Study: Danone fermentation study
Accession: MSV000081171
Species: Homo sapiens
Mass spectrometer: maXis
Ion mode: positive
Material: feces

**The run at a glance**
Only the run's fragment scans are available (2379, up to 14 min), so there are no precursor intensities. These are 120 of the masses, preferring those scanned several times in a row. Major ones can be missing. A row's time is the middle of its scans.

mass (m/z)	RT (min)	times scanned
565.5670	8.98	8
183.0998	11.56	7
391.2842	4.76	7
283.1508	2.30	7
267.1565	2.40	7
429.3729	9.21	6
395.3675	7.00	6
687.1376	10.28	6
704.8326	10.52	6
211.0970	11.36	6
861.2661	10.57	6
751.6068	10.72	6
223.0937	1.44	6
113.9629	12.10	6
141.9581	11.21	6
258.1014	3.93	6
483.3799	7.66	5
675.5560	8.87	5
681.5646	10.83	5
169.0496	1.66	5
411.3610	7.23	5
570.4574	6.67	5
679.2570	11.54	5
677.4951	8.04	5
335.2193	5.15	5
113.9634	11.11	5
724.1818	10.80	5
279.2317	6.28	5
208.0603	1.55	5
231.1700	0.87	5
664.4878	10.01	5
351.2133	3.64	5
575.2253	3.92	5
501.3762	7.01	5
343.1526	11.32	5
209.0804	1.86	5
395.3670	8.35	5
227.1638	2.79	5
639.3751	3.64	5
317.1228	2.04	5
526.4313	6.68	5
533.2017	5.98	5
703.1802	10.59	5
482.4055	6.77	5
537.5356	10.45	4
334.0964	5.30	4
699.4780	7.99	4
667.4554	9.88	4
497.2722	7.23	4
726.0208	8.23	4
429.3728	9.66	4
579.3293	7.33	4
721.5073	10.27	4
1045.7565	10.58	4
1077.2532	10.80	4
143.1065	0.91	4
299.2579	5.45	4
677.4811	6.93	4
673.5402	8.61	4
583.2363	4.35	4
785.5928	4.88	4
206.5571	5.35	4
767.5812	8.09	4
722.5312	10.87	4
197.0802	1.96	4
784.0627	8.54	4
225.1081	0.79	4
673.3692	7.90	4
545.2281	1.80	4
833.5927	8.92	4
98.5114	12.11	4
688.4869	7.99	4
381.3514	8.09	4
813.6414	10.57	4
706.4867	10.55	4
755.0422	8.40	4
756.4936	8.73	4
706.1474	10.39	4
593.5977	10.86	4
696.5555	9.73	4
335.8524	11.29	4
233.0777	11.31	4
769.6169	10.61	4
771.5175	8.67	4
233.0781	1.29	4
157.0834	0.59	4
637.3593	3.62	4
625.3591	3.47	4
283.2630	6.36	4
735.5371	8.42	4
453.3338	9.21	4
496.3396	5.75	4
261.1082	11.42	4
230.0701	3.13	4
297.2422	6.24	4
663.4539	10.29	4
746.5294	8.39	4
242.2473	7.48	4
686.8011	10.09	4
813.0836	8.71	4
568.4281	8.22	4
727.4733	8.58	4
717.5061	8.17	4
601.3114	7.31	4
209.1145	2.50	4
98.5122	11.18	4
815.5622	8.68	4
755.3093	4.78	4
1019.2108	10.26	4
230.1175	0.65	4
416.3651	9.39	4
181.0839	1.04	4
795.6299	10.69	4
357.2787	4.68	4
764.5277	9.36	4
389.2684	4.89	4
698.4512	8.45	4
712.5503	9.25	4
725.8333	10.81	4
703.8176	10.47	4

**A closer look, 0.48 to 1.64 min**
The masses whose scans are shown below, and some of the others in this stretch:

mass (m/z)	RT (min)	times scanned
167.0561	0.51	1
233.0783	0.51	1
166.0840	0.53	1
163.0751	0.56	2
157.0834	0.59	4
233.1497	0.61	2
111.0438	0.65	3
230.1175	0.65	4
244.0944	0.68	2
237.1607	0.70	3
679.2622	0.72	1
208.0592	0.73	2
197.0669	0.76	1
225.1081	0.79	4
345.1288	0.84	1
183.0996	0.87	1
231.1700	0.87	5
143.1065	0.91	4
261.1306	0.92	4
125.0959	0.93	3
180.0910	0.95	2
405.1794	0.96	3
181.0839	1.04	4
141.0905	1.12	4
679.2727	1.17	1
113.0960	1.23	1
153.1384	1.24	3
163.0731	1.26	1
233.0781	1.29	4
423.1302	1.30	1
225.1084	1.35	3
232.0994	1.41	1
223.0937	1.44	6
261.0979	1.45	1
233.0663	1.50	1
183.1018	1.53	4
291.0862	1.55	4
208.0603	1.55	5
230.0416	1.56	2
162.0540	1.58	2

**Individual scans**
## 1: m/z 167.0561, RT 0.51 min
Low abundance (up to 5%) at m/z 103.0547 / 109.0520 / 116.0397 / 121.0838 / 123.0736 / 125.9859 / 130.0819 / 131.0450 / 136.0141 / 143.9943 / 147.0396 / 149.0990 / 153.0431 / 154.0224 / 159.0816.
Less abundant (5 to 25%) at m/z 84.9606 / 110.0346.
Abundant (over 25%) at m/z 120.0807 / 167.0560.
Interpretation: Tentative composition C6H7N4O2+. The call may need more than this one scan.

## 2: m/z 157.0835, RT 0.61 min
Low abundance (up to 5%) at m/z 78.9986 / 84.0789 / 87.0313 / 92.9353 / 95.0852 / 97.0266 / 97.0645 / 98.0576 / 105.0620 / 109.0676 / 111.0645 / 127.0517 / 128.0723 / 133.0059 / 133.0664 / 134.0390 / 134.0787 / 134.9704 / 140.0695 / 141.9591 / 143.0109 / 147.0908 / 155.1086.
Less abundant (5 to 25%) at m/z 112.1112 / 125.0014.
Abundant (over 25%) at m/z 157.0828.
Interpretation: No formula scored well. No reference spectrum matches.

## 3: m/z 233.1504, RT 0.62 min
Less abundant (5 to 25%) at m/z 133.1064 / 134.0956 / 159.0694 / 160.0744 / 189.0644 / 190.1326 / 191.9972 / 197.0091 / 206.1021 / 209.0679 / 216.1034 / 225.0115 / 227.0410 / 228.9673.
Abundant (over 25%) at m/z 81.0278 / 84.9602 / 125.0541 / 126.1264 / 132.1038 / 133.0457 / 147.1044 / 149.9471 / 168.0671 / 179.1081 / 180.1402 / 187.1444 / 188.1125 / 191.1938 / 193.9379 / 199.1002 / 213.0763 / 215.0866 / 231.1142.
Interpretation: Mass differences fit CH2O2 to 187.1444. Composition C10H21N2O4+; not identified further. This scan alone may not settle the call.

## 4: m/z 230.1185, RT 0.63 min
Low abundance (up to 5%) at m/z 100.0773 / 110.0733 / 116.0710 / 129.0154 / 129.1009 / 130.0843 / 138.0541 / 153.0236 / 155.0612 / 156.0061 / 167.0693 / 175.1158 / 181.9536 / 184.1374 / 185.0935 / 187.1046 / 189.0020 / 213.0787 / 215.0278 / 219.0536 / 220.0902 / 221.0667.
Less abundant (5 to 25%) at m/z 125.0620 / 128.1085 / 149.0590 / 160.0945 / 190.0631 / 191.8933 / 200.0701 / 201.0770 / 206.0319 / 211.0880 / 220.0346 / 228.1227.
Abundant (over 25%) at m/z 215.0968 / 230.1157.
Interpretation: Tentative composition C14H16NO2+. This scan alone may not settle the call.

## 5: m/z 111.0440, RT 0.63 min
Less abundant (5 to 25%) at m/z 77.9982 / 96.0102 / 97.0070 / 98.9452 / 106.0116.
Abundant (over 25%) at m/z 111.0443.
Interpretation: Tentative composition C6H7O2+.

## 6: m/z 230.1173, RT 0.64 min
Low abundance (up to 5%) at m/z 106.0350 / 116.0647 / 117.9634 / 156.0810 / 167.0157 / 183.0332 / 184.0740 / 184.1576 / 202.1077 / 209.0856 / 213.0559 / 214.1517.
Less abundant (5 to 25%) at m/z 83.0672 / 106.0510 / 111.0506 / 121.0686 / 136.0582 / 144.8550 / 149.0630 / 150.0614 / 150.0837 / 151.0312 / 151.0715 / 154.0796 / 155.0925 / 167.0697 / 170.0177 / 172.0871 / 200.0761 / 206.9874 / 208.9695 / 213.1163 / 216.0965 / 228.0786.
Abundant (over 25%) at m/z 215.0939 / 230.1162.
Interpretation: Composition C14H16NO2+; not identified further.

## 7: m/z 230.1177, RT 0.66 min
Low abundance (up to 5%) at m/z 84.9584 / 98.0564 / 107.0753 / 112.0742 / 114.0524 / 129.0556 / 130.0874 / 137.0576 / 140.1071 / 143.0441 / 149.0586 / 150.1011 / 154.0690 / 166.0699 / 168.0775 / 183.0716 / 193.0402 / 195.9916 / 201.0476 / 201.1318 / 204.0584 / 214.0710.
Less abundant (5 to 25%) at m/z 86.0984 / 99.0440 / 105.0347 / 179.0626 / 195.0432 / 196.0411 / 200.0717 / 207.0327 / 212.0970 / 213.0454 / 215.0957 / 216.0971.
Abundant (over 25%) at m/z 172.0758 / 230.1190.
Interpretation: Low-mass fragments fit 99.0440 C5H7O2+. No formula scored well. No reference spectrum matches.

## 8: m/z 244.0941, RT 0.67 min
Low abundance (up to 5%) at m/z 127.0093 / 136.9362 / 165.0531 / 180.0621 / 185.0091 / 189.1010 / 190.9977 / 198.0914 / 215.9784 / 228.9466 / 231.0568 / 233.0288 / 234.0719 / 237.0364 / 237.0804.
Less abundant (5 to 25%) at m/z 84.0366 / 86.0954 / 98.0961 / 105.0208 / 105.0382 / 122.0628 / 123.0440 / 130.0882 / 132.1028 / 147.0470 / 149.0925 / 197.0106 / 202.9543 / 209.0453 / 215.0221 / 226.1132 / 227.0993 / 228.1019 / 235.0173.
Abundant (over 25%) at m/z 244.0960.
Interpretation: Low-mass fragments fit 149.0925 C5H13N2O3+, 123.0440 C7H7O2+, 98.0961 C6H12N+. No formula scored well. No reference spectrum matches.

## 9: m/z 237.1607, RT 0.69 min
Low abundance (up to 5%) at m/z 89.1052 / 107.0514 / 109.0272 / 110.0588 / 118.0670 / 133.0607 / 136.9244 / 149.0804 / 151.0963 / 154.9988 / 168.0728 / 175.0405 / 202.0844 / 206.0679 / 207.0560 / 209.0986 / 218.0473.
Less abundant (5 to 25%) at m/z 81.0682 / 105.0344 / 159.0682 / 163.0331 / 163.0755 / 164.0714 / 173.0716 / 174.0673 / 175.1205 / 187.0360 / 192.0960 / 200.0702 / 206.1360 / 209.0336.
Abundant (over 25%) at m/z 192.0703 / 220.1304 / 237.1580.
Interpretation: Tentative composition C13H21N2O2+. This scan alone may not settle the call.

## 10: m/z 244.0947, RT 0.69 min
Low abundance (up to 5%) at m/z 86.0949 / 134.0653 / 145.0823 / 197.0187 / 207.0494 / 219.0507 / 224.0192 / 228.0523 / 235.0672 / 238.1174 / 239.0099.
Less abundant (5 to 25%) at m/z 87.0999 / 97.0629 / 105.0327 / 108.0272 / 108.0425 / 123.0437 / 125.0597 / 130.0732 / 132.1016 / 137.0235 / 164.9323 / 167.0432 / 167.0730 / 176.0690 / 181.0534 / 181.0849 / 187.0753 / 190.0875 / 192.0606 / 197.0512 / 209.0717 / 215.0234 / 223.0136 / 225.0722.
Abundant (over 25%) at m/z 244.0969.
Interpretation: Low-mass fragments fit 132.1016 C6H14NO2+, 125.0597 C7H9O2+, 123.0437 C7H7O2+. No formula scored well. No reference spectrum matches.

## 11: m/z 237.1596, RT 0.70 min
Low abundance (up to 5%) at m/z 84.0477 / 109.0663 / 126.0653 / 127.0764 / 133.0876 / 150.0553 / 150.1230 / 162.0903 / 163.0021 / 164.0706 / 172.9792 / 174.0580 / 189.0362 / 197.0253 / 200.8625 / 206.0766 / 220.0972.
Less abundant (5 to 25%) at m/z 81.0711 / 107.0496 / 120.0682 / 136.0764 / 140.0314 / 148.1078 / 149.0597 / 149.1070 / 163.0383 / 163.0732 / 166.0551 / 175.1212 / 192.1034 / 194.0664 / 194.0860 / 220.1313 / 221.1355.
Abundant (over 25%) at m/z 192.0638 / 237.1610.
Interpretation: Low-mass fragments fit 149.1070 C9H13N2+, 107.0496 C7H7O+. No formula scored well. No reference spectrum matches.

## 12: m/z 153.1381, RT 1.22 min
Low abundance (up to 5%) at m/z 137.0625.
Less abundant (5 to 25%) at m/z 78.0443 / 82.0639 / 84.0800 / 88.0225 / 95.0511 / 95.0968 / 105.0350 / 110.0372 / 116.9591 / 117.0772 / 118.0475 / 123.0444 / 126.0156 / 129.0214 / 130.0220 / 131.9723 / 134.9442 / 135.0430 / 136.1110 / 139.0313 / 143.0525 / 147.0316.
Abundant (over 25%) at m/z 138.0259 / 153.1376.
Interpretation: Mass differences fit NH3 to 136.1110. Tentative composition C9H17N2+. This scan alone may not settle the call.

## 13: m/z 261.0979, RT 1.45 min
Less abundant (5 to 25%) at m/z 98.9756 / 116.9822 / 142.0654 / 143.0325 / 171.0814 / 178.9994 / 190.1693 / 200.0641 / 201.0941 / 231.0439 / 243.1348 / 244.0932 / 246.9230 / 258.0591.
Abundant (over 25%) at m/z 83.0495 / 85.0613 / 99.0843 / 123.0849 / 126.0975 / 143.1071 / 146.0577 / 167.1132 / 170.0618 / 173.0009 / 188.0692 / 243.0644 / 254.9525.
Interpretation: Low-mass fragments fit 83.0495 C5H7O+. No formula scored well. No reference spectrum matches.

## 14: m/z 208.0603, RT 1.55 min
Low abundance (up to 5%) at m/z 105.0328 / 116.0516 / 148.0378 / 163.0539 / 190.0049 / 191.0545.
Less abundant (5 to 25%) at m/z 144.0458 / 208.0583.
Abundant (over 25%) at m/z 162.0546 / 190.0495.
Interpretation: Mass differences fit H2O to 190.0495, CH2O2 to 162.0546. C10H10NO4+; most likely C10H9NO4 as [M+H]+. No structure assigned. This scan alone may not settle the call.

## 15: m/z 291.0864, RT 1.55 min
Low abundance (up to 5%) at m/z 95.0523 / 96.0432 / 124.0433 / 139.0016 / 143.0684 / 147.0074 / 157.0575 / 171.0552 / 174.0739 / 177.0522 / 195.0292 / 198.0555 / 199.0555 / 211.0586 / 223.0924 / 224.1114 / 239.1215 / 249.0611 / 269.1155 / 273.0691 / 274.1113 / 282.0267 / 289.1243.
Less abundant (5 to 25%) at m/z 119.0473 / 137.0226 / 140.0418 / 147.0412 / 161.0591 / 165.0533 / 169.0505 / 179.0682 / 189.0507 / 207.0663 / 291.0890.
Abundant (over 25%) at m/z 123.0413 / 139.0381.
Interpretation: Tentatively epicatechin, Oc1cc(O)c2c(c1)OC(c1ccc(O)c(O)c1)C(O)C2 or a related isomer (C15H14O6, [M+H]+). This scan alone may not settle the call.
Candidates for C15H14O6 [M+H]+, with the chance of each:
- epicatechin, Oc1cc(O)c2c(c1)OC(c1ccc(O)c(O)c1)C(O)C2 (0.32)
- 2-(2,3-dihydroxyphenyl)-3,4-dihydro-2H-chromene-3,5,7-triol, Oc1cc(O)c2c(c1)OC(c1cccc(O)c1O)C(O)C2 (0.09)
- 3`,4,4`,5,7-Pentahydroxyflavan, Oc1cc(O)c2c(c1)OC(c1ccc(O)c(O)c1)CC2O (0.05)
- something else (0.54)

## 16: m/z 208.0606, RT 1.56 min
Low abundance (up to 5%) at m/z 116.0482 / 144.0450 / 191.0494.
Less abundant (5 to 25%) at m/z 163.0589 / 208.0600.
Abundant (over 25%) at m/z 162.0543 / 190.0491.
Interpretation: C10H10NO4+; most likely C10H9NO4 as [M+H]+. No structure assigned.
Candidates for C10H9NO4 [M+H]+, with the chance of each:
- 2-(6-hydroxy-2-oxo-1,3-dihydroindol-3-yl)acetic acid, O=C(O)CC1C(=O)Nc2cc(O)ccc21 (0.08)
- 2-(7-hydroxy-2-oxo-1,3-dihydroindol-3-yl)acetic acid, O=C(O)CC1C(=O)Nc2c(O)cccc21 (0.07)
- 2-(5-hydroxy-2-oxo-1,3-dihydroindol-3-yl)acetic acid, O=C(O)CC1C(=O)Nc2ccc(O)cc21 (in silico) (0.05)
- something else (0.80)

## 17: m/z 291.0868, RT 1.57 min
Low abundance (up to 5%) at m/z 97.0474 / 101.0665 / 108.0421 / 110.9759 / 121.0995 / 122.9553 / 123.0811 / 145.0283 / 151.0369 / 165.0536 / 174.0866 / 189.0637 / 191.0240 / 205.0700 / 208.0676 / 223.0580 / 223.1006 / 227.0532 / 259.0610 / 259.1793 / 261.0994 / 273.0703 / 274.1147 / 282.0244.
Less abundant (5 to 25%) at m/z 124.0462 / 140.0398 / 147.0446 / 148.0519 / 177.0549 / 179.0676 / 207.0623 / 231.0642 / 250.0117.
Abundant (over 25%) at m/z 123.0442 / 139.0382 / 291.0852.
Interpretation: Likely epicatechin, Oc1cc(O)c2c(c1)OC(c1ccc(O)c(O)c1)C(O)C2 (C15H14O6, [M+H]+). Likely class: Flavonoids.
Candidates for C15H14O6 [M+H]+, with the chance of each:
- epicatechin, Oc1cc(O)c2c(c1)OC(c1ccc(O)c(O)c1)C(O)C2 (0.78)
- something else (0.22)

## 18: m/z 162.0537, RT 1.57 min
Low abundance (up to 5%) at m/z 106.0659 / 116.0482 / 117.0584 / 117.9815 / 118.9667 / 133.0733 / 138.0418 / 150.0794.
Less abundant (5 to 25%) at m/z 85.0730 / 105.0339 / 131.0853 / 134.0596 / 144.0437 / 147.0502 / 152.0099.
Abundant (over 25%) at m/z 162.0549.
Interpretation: Mass differences fit H2O to 144.0437, CO to 134.0596, CH2O2 to 116.0482. No formula scored well. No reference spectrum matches.

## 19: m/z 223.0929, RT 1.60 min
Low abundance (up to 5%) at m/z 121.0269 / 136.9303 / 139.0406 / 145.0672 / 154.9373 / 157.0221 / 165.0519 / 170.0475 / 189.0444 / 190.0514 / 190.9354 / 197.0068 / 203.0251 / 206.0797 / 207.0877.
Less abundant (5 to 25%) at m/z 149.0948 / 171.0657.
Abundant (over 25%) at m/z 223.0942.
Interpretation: Tentative composition C10H16NaO4+. This scan alone may not settle the call.

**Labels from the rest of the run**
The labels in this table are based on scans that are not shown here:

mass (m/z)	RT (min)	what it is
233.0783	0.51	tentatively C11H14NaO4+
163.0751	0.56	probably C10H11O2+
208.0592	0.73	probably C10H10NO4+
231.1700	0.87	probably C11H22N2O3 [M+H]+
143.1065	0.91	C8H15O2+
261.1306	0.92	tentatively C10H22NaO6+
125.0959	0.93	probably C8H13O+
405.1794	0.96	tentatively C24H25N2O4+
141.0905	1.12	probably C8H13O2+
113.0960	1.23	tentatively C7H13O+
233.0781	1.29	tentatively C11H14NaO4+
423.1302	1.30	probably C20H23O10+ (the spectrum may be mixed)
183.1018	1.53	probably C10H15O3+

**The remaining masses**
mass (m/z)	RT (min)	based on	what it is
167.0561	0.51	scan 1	tentatively C6H7N4O2+
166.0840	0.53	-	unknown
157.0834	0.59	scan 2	unknown
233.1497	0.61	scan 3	probably C10H21N2O4+
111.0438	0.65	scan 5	tentatively C6H7O2+
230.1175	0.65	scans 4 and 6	tentatively C14H16NO2+
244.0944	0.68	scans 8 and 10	unknown
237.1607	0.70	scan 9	tentatively C13H21N2O2+
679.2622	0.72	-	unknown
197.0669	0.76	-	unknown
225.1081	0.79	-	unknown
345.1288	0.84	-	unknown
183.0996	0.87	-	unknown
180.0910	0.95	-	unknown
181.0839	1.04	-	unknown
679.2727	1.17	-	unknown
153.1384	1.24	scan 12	tentatively C9H17N2+
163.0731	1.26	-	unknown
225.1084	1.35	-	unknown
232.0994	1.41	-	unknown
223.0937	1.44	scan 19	tentatively C10H16NaO4+
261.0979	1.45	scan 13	unknown
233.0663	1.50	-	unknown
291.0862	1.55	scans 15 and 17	likely epicatechin, C15H14O6 [M+H]+
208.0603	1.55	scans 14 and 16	probably C10H9NO4 [M+H]+
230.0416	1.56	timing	probably [M+Na]+ of the molecule that gives 208.0603 (C10H9NO4)
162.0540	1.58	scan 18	unknown

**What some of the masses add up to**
- At 1.55 min, 2 masses probably come from one molecule, C10H9NO4: 208.0603 [M+H]+ and 230.0416 [M+Na]+.